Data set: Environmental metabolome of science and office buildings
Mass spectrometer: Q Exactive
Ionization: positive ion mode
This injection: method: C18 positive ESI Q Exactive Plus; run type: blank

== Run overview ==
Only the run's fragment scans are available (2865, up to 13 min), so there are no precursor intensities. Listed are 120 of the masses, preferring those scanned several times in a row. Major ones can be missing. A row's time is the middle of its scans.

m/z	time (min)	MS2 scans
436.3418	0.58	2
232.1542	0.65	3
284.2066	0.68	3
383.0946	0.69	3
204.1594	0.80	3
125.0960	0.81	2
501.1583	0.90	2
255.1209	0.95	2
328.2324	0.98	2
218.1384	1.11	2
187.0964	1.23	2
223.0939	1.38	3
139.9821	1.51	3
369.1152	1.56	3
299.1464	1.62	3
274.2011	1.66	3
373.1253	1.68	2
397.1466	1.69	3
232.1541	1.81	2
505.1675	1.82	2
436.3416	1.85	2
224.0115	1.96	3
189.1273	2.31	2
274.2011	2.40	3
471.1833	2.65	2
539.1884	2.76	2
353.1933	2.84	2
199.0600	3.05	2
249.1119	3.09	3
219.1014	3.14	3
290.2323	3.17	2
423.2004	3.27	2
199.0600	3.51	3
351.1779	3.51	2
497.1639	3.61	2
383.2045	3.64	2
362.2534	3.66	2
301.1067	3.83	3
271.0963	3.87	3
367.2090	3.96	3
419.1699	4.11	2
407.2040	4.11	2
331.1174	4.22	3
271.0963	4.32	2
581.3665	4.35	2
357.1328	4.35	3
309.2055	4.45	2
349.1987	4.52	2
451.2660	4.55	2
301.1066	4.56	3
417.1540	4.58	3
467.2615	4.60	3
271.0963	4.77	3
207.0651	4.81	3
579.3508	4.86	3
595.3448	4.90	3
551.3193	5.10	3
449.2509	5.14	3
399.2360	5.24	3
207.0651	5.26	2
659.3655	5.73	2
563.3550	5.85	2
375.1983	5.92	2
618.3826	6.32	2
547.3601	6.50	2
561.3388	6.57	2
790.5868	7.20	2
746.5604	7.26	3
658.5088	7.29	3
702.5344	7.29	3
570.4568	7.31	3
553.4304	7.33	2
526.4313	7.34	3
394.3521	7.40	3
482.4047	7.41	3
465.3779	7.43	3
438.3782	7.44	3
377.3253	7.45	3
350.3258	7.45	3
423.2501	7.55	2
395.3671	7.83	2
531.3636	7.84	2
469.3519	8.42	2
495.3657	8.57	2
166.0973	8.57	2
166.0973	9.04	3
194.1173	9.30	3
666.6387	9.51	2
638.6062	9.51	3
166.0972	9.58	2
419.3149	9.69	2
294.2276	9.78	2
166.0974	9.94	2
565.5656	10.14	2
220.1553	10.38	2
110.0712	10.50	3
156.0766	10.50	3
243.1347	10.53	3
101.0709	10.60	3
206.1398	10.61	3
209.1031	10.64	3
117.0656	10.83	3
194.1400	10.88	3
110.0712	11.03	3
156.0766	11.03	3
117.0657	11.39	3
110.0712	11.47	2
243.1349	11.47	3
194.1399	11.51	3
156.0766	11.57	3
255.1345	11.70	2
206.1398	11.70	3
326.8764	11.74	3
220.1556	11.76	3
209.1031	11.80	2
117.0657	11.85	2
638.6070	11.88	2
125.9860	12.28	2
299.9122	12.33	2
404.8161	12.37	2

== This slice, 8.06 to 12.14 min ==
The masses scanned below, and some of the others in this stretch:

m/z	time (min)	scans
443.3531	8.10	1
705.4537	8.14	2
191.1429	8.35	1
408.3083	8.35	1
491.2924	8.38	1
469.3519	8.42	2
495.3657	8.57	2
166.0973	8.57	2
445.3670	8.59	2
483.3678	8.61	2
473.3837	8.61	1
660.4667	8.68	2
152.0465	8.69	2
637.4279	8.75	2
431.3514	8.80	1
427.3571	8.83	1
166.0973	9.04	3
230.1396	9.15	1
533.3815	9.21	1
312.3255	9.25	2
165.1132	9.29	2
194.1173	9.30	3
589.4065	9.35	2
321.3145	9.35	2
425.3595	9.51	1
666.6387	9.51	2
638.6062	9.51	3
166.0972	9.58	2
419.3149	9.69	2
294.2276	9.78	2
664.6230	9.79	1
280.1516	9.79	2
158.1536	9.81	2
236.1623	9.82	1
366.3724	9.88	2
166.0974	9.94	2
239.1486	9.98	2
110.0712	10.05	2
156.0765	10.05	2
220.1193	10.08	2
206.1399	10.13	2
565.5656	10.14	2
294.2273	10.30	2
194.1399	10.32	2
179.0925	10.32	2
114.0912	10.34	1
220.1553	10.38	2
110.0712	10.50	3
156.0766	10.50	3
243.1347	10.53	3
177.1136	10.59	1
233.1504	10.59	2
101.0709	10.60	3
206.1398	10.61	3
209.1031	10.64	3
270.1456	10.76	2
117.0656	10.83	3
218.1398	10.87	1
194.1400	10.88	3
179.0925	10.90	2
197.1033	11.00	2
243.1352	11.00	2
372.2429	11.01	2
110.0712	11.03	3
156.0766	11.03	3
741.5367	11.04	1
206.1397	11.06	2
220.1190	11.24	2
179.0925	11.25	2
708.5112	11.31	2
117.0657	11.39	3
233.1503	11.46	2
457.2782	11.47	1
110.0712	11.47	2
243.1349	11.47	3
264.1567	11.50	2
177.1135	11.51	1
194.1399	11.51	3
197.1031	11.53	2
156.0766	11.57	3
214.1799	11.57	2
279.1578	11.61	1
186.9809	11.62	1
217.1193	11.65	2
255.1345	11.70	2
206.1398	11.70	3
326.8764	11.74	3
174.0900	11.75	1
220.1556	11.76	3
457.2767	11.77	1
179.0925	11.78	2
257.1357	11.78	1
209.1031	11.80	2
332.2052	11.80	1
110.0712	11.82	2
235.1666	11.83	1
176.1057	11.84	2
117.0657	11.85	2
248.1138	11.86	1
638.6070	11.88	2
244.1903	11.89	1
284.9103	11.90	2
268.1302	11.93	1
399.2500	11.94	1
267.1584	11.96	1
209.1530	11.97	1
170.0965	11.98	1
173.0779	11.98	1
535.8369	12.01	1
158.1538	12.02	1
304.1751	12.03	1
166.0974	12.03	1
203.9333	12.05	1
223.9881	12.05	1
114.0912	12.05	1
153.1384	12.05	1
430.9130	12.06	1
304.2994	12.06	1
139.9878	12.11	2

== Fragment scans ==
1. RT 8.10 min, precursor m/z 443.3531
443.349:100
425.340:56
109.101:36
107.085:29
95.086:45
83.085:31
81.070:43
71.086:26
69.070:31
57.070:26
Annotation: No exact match. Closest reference: Ergosterol peroxide, CC(C)C(C)C=CC(C)C1CCC2C1(C)CCC1C23C=CC2(CC(O)CCC12C)OO3 ([M+H]+ 429.3363), shifted by +14.0157 (+CH2). Ion C29H47O3+, neutral C29H46O3. Likely change: one more CH2 (methylated form or homolog). The link is tentative.
Peaks: 443.349 = C29H47O3+ precursor; 425.340 = C29H45O2+ loss of H2O; 109.101 = C8H13+; 107.085 = C8H11+; 95.086 = C7H11+; 83.085 = C6H11+; 81.070 = C6H9+; 71.086 = C5H11+; 69.070 = C5H9+; 57.070 = C4H9+

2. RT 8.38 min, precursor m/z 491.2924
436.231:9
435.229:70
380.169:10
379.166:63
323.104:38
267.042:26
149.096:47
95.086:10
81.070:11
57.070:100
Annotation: Ion C28H44O5P+, likely [M+H]+ of C28H43O5P; structure open.
Peaks: 435.229 = C24H36O5P+ loss of C4H8; 379.166 = C20H28O5P+; 323.104 = C16H20O5P+; 267.042 = C12H12O5P+; 149.096 = C10H13O+; 95.086 = C7H11+; 81.070 = C6H9+; 57.070 = C4H9+

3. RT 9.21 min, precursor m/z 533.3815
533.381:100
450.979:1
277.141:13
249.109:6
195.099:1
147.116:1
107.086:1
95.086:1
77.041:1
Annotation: Ion C30H54NaO6+, likely [M+Na]+ of C30H54O6; structure open.
Peaks: 533.381 = C30H54NaO6+ precursor; 277.141 = C14H22NaO4+; 249.109 = C12H18NaO4+; 195.099 = C9H16NaO3+; 147.116 = C11H15+; 107.086 = C8H11+; 95.086 = C7H11+

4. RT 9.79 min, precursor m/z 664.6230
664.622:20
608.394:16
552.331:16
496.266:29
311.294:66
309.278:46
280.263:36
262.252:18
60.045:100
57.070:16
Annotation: Ion C42H82NO4+, likely [M]+ of C42H82NO4; structure open.
Peaks: 664.622 = C42H82NO4+ precursor; 311.294 = C20H39O2+; 309.278 = C20H37O2+; 280.263 = C18H34NO+; 262.252 = C18H32N+; 60.045 = C2H6NO+; 57.070 = C4H9+
Possible structures for C42H82NO4 [M]+ (probability): 19% CCCCCCCCC=CCCCCCCCC(=O)OCC[N+](C)(C)CCOC(=O)CCCCCCCCCCCCCCCCC (in silico); 81% none of these

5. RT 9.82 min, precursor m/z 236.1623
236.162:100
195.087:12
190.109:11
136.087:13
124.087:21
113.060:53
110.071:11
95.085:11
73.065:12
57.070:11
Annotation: Fragments with one fitting formula: 113.060 C6H9O2+, 95.085 C7H11+, 73.065 C4H9O+, 57.070 C4H9+.

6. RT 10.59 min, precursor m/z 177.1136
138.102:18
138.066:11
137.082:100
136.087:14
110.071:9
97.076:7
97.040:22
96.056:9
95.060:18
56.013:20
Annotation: Ion formula C9H13N4+; adduct and structure open. Possibly formed in the source.
Peaks: 138.102 = C7H12N3+ loss of C2HN; 137.082 = C6H9N4+ loss of C3H4; 136.087 = C7H10N3+ loss of C2H3N; 110.071 = C5H8N3+ loss of C4H5N; 97.076 = C5H9N2+ loss of C4H4N2; 96.056 = C4H6N3+ loss of C5H7N; 95.060 = C5H7N2+ loss of C4H6N2

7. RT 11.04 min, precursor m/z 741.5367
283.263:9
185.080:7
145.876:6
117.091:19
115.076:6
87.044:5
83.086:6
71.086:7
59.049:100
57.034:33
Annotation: Formula candidates: C39H73N4O9+ 0.32. Fragments with one fitting formula: 117.091 C6H13O2+, 115.076 C6H11O2+, 87.044 C4H7O2+, 83.086 C6H11+, 71.086 C5H11+, 59.049 C3H7O+, 57.034 C3H5O+.

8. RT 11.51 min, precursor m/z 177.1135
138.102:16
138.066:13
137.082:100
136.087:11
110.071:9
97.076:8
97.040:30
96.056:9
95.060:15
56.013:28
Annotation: Ion formula C9H13N4+; adduct and structure open. This ion alone may not settle the call.
Peaks: 138.102 = C7H12N3+ loss of C2HN; 137.082 = C6H9N4+ loss of C3H4; 136.087 = C7H10N3+ loss of C2H3N; 110.071 = C5H8N3+ loss of C4H5N; 97.076 = C5H9N2+ loss of C4H4N2; 96.056 = C4H6N3+ loss of C5H7N; 95.060 = C5H7N2+ loss of C4H6N2

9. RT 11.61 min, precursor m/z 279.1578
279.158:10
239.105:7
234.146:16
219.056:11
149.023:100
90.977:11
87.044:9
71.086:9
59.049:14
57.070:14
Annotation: Ion C16H23O4+, likely [M+H]+ of C16H22O4; structure open. Class: Benzene and substituted derivatives.
Peaks: 279.158 = C16H23O4+ precursor; 149.023 = C8H5O3+; 87.044 = C4H7O2+; 71.086 = C5H11+; 59.049 = C3H7O+; 57.070 = C4H9+
Possible structures for C16H22O4 [M+H]+ (probability): 20% Dibutyl phthalate, CCCCOC(=O)c1ccccc1C(=O)OCCCC; 11% MEHP, CCCCC(CC)COC(=O)c1ccccc1C(=O)O; 10% Diisobutyl phthalate, CC(C)COC(=O)c1ccccc1C(=O)OCC(C)C; 4% Octyl hydrogen phthalate, CCCCCCCCOC(=O)c1ccccc1C(=O)O; 55% none of these

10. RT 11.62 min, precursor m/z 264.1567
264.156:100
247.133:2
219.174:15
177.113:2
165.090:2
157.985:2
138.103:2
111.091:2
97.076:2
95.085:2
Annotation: Fragments with one fitting formula: 111.091 C6H11N2+, 97.076 C5H9N2+, 95.085 C7H11+.

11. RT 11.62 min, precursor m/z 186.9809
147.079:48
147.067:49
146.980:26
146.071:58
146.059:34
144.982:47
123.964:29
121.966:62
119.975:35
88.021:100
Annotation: Reads as metal adduct ion.

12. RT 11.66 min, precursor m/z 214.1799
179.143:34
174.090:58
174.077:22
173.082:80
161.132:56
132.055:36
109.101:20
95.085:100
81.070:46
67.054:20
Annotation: Ion C12H24NO2+, likely [M+NH4]+ of C12H20O2; structure open.
Peaks: 179.143 = C12H19O+ loss of H2O + NH3; 161.132 = C12H17+ loss of 2 H2O + NH3; 109.101 = C8H13+; 95.085 = C7H11+; 81.070 = C6H9+; 67.054 = C5H7+

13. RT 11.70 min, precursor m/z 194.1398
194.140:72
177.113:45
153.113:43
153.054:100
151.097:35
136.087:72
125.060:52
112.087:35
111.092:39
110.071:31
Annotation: Best ion formula, uncertain: C9H16N5+.
Peaks: 194.140 = C9H16N5+ precursor; 153.113 = C7H13N4+ loss of C2H3N; 151.097 = C7H11N4+ loss of C2H5N; 136.087 = C7H10N3+ loss of C2H6N2; 112.087 = C5H10N3+ loss of C4H6N2; 111.092 = C6H11N2+ loss of C3H5N3; 110.071 = C5H8N3+ loss of C4H8N2

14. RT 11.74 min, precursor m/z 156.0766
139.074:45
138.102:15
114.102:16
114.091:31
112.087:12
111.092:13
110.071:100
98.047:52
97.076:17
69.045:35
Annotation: [M+H]+ of C6H9N3O2, probably histidine, NC(Cc1c[nH]cn1)C(=O)O.
Peaks: 139.074 = C6H9N3O+•; 112.087 = C5H10N3+ loss of CO2; 110.071 = C5H8N3+ histidine immonium; 97.076 = C5H9N2+ loss of CHNO2; 69.045 = C3H5N2+ loss of C3H5NO2
Possible structures for C6H9N3O2 [M+H]+ (probability): 75% histidine, NC(Cc1c[nH]cn1)C(=O)O; 25% none of these

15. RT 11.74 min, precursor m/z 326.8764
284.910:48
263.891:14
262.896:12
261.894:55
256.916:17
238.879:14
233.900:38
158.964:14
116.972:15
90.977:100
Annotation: Reads as inorganic or metal-containing ion.

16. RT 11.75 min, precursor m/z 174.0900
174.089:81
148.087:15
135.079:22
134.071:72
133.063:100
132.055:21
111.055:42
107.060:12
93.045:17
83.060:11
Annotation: Fragments with one fitting formula: 134.071 C7H8N3+, 132.055 C7H6N3+, 107.060 C6H7N2+.

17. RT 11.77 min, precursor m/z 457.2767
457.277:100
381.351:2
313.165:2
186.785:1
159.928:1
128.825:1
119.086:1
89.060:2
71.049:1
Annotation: Best ion formula, uncertain: C22H42NaO8+.

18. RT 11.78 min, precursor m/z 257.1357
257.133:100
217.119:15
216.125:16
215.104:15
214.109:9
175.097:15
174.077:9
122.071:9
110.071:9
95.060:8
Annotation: Fragments with one fitting formula: 122.071 C6H8N3+, 110.071 C5H8N3+, 95.060 C5H7N2+.

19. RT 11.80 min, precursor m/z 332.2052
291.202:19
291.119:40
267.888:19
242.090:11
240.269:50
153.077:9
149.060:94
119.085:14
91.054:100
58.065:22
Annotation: Fragments with one fitting formula: 153.077 C6H9N4O+, 119.085 C9H11+, 91.054 C7H7+, 58.065 C3H8N+.

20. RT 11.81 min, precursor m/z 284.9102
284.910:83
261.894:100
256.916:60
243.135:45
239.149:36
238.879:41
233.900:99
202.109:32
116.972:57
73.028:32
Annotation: Reads as inorganic or metal-containing ion. This scan alone may not settle the call.

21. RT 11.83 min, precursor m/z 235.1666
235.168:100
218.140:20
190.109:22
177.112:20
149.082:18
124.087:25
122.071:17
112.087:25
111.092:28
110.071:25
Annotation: Formula candidates: C11H19N6+ 0.60. If C11H19N6+: peaks explained: 218.140 C11H16N5+, 190.109 C9H12N5+, 149.082 C7H9N4+, 124.087 C6H10N3+, 122.071 C6H8N3+, 112.087 C5H10N3+, 111.092 C6H11N2+, 110.071 C5H8N3+. Mass differences fit NH3 to 218.140, C2H7N to 190.109.

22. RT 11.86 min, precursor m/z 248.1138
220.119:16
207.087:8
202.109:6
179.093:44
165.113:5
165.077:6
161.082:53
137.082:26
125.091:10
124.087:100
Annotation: Best ion formula, uncertain: C11H14N5O2+.
Peaks: 220.119 = C10H14N5O+ loss of CO; 207.087 = C9H11N4O2+ loss of C2H3N; 202.109 = C10H12N5+ loss of CH2O2; 179.093 = C8H11N4O+ loss of C3H3NO; 165.113 = C8H13N4+ loss of C3HNO2; 165.077 = C7H9N4O+ loss of C4H5NO; 161.082 = C8H9N4+ loss of C3H5NO2; 137.082 = C6H9N4+; 124.087 = C6H10N3+

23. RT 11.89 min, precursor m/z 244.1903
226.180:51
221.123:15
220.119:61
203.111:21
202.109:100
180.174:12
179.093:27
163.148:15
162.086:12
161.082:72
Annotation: Ion C13H26NO3+, likely [M+H]+ of C13H25NO3; structure open. Some main peaks are unassigned, so the spectrum may be mixed.

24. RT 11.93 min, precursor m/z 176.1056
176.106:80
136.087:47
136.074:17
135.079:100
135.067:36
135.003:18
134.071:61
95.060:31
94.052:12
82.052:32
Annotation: Fragments with one fitting formula: 136.087 C7H10N3+, 135.067 C6H7N4+, 134.071 C7H8N3+.

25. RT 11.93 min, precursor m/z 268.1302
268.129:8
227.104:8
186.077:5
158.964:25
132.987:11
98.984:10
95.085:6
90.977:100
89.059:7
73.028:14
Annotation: Fragments with one fitting formula: 95.085 C7H11+, 89.059 C4H9O2+, 73.028 C3H5O2+.

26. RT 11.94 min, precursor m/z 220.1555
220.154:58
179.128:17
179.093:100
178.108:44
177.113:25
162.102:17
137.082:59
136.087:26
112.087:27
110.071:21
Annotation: Best ion formula, uncertain: C11H18N5+.
Peaks: 220.154 = C11H18N5+ precursor; 178.108 = C8H12N5+ loss of C3H6; 162.102 = C9H12N3+ loss of C2H6N2; 137.082 = C6H9N4+ loss of C5H9N; 136.087 = C7H10N3+ loss of C4H8N2; 112.087 = C5H10N3+; 110.071 = C5H8N3+

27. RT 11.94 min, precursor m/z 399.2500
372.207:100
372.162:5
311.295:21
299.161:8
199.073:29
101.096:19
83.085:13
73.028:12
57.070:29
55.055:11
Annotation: C18H39O7P, seen as [M+H]+; assigned to Tri(butoxyethyl)phosphate, CCCCOCCOP(=O)(OCCOCCCC)OCCOCCCC.

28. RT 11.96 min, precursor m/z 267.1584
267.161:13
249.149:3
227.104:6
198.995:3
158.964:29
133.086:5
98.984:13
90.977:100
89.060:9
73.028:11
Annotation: Fragments with one fitting formula: 133.086 C6H13O3+, 89.060 C4H9O2+, 73.028 C3H5O2+.

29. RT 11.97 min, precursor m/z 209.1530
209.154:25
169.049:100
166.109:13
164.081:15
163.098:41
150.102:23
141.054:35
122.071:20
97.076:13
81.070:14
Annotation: Best ion formula, uncertain: C13H21O2+. This spectrum alone may not be enough to confirm it. Some main peaks are unassigned, so the spectrum may be mixed.

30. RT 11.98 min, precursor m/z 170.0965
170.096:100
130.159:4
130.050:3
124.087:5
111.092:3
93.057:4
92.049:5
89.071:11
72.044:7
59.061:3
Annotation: Best ion formula, uncertain: C12H12N+.

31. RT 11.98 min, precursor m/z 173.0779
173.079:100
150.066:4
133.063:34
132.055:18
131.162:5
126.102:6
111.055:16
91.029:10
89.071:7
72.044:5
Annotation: Fragments with one fitting formula: 111.055 C5H7N2O+, 91.029 C5H3N2+.

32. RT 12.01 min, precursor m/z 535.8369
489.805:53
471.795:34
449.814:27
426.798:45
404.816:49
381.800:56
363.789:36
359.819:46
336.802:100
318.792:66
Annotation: Reads as inorganic or metal-containing ion.

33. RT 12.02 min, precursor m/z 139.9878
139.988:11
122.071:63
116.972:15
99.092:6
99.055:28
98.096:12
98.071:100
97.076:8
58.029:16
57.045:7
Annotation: No annotation.

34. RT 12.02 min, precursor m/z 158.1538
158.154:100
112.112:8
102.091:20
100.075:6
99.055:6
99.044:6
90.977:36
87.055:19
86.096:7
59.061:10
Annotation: Ion C9H20NO+, likely [M+H]+ of C9H19NO; structure open.

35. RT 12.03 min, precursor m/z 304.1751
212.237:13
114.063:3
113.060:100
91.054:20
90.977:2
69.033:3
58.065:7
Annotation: [M+NH4]+ of C14H22O6; a weak lead is C=C(C)C(=O)OCCOCCOCCOC(=O)C(=C)C or something close to it. Class: Carboxylic acids and derivatives.
Peaks: 113.060 = C6H9O2+; 91.054 = C7H7+
Possible structures for C14H22O6 [M+NH4]+ (probability): 44% C=C(C)C(=O)OCCOCCOCCOC(=O)C(=C)C; 56% none of these

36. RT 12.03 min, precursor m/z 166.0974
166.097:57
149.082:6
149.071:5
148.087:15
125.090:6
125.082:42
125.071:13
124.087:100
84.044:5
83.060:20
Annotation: Ion C8H12N3O+, likely [M+H]+ of C8H11N3O; structure open.
Peaks: 166.097 = C8H12N3O+ precursor; 149.071 = C8H9N2O+ loss of NH3; 148.087 = C8H10N3+ loss of H2O; 125.071 = C6H9N2O+ loss of C2H3N; 124.087 = C6H10N3+ loss of C2H2O; 84.044 = C4H6NO+ loss of C4H6N2; 83.060 = C4H7N2+ loss of C4H5NO
Possible structures for C8H11N3O [M+H]+ (probability): 9% N-(2,5-dimethylpyrimidin-4-yl)acetamide, CC(=O)Nc1nc(C)ncc1C (in silico); 4% CC(=O)Nc1cnc(C)nc1C (in silico); 4% CC(=O)Nc1nc(C)cnc1C (in silico); 83% none of these

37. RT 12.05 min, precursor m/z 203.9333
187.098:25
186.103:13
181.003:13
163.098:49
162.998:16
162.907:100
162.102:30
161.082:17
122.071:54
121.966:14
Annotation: Unknown.

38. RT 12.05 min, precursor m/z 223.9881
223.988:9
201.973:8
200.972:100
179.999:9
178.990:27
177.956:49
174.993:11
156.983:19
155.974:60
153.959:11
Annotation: Reads as inorganic or metal-containing ion.

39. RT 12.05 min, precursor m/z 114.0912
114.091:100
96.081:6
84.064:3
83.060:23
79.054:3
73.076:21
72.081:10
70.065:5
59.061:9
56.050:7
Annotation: Ion C6H12NO+, likely [M+H]+ of C6H11NO; structure open.

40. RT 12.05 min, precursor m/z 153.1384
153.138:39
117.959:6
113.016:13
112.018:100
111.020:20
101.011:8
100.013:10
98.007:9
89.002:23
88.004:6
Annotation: Ion formula C9H17N2+; adduct and structure open. This scan alone may not settle the call. Some main peaks are unassigned, so the spectrum may be mixed.

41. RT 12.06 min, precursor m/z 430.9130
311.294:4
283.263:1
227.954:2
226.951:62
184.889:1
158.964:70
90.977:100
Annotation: Reads as salt cluster ion.

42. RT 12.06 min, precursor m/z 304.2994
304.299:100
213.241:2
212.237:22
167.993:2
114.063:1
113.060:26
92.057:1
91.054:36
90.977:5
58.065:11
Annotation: [M]+ of C21H38N; probably Benzododecinium, CCCCCCCCCCCC[N+](C)(C)Cc1ccccc1 or a near isomer. Class: Benzene and substituted derivatives.
Peaks: 304.299 = C21H38N+ precursor; 212.237 = C14H30N+ loss of C7H8; 91.054 = C7H7+; 58.065 = C3H8N+

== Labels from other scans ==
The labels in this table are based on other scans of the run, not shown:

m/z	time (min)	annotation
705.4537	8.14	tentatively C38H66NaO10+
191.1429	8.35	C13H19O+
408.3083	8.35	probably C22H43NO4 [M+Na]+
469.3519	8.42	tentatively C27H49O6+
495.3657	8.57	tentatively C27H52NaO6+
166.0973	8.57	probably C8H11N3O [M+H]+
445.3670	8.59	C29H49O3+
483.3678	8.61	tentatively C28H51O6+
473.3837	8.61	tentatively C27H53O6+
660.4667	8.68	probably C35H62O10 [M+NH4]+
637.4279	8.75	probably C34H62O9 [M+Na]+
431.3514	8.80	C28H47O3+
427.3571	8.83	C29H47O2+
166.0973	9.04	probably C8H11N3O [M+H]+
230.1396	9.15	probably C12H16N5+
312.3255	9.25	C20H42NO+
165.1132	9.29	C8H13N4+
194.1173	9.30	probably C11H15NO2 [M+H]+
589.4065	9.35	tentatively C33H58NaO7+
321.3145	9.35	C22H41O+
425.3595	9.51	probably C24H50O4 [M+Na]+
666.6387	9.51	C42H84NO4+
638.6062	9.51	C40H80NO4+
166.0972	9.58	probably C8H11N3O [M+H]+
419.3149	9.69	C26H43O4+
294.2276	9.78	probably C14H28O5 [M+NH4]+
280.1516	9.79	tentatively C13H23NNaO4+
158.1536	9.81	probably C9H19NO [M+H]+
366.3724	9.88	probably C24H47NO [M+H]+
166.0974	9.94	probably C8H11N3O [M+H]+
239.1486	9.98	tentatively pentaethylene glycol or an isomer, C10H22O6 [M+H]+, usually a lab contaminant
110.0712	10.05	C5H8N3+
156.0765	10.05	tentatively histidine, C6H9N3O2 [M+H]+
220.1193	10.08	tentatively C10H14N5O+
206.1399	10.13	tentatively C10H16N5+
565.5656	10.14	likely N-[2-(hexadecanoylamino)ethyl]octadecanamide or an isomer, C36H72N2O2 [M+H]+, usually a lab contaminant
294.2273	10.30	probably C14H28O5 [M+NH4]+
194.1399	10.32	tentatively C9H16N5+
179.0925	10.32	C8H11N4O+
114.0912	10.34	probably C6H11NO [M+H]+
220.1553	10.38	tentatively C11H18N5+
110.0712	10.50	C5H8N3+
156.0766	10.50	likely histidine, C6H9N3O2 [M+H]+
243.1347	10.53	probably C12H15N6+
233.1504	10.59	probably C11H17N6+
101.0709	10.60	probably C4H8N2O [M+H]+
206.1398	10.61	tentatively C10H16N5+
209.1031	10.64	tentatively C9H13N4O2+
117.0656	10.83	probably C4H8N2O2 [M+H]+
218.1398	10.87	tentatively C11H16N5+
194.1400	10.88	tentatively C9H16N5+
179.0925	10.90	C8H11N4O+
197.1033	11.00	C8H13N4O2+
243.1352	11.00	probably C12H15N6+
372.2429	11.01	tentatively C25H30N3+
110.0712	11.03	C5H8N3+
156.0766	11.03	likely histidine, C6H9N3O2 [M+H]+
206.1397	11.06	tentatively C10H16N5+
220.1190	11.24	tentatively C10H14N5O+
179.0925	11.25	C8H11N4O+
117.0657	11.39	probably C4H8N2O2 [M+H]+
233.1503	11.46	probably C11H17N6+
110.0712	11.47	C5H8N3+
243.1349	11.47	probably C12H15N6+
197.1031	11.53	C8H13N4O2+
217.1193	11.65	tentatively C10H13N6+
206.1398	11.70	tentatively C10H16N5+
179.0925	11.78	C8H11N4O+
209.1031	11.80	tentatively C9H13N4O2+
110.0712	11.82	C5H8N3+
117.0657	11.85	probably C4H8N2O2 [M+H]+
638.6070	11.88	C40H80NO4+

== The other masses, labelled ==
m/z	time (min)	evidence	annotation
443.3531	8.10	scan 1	probably C29H46O3 [M+H]+
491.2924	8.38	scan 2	probably C28H43O5P [M+H]+
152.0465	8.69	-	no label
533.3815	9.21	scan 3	probably C30H54O6 [M+Na]+
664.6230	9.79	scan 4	probably C42H82NO4 [M]+
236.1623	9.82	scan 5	no label
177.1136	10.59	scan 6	probably C9H13N4+
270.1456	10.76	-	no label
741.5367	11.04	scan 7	no label
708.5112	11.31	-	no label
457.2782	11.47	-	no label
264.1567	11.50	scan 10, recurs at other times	no label (perhaps background, or a peak's tail)
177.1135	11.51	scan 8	probably C9H13N4+
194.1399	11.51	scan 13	tentatively C9H16N5+
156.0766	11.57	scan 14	likely histidine, C6H9N3O2 [M+H]+
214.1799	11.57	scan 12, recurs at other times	probably C12H20O2 [M+NH4]+ (perhaps background, or a peak's tail)
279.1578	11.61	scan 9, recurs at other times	probably C16H22O4 [M+H]+ (perhaps background, or a peak's tail)
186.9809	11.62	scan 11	probably a metal adduct ion
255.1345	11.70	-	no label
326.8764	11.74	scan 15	probably an inorganic or metal-containing ion
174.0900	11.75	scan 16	no label
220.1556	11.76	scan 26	tentatively C11H18N5+
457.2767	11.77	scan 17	tentatively C22H42NaO8+
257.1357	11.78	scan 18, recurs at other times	no label (perhaps background, or a peak's tail)
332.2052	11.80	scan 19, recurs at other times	no label (perhaps background, or a peak's tail)
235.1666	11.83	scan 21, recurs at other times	no label (perhaps background, or a peak's tail)
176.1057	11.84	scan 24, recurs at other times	no label (perhaps background, or a peak's tail)
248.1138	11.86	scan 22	tentatively C11H14N5O2+
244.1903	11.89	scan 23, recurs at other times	probably C13H25NO3 [M+H]+ (the spectrum may be mixed) (perhaps background, or a peak's tail)
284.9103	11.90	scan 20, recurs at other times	probably an inorganic or metal-containing ion (perhaps background, or a peak's tail)
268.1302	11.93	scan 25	no label
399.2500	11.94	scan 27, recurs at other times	likely Tri(butoxyethyl)phosphate, C18H39O7P [M+H]+, usually a lab contaminant (perhaps background, or a peak's tail)
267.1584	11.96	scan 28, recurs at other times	no label (perhaps background, or a peak's tail)
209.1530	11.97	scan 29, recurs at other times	tentatively C13H21O2+ (the spectrum may be mixed) (perhaps background, or a peak's tail)
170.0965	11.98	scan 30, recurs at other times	tentatively C12H12N+ (perhaps background, or a peak's tail)
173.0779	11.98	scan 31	no label
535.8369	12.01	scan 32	probably an inorganic or metal-containing ion
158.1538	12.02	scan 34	probably C9H19NO [M+H]+
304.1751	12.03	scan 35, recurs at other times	tentatively C=C(C)C(=O)OCCOCCOCCOC(=O)C(=C)C or an isomer, C14H22O6 [M+NH4]+, usually a lab contaminant (perhaps background, or a peak's tail)
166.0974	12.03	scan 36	probably C8H11N3O [M+H]+
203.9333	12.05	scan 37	no label
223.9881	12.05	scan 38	probably an inorganic or metal-containing ion
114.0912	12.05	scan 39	probably C6H11NO [M+H]+
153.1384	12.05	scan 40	probably C9H17N2+ (the spectrum may be mixed)
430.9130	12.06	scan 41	probably a salt cluster ion
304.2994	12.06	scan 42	likely Benzododecinium or an isomer, C21H38N [M]+, usually a lab contaminant
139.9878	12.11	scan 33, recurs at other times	no label (perhaps background, or a peak's tail)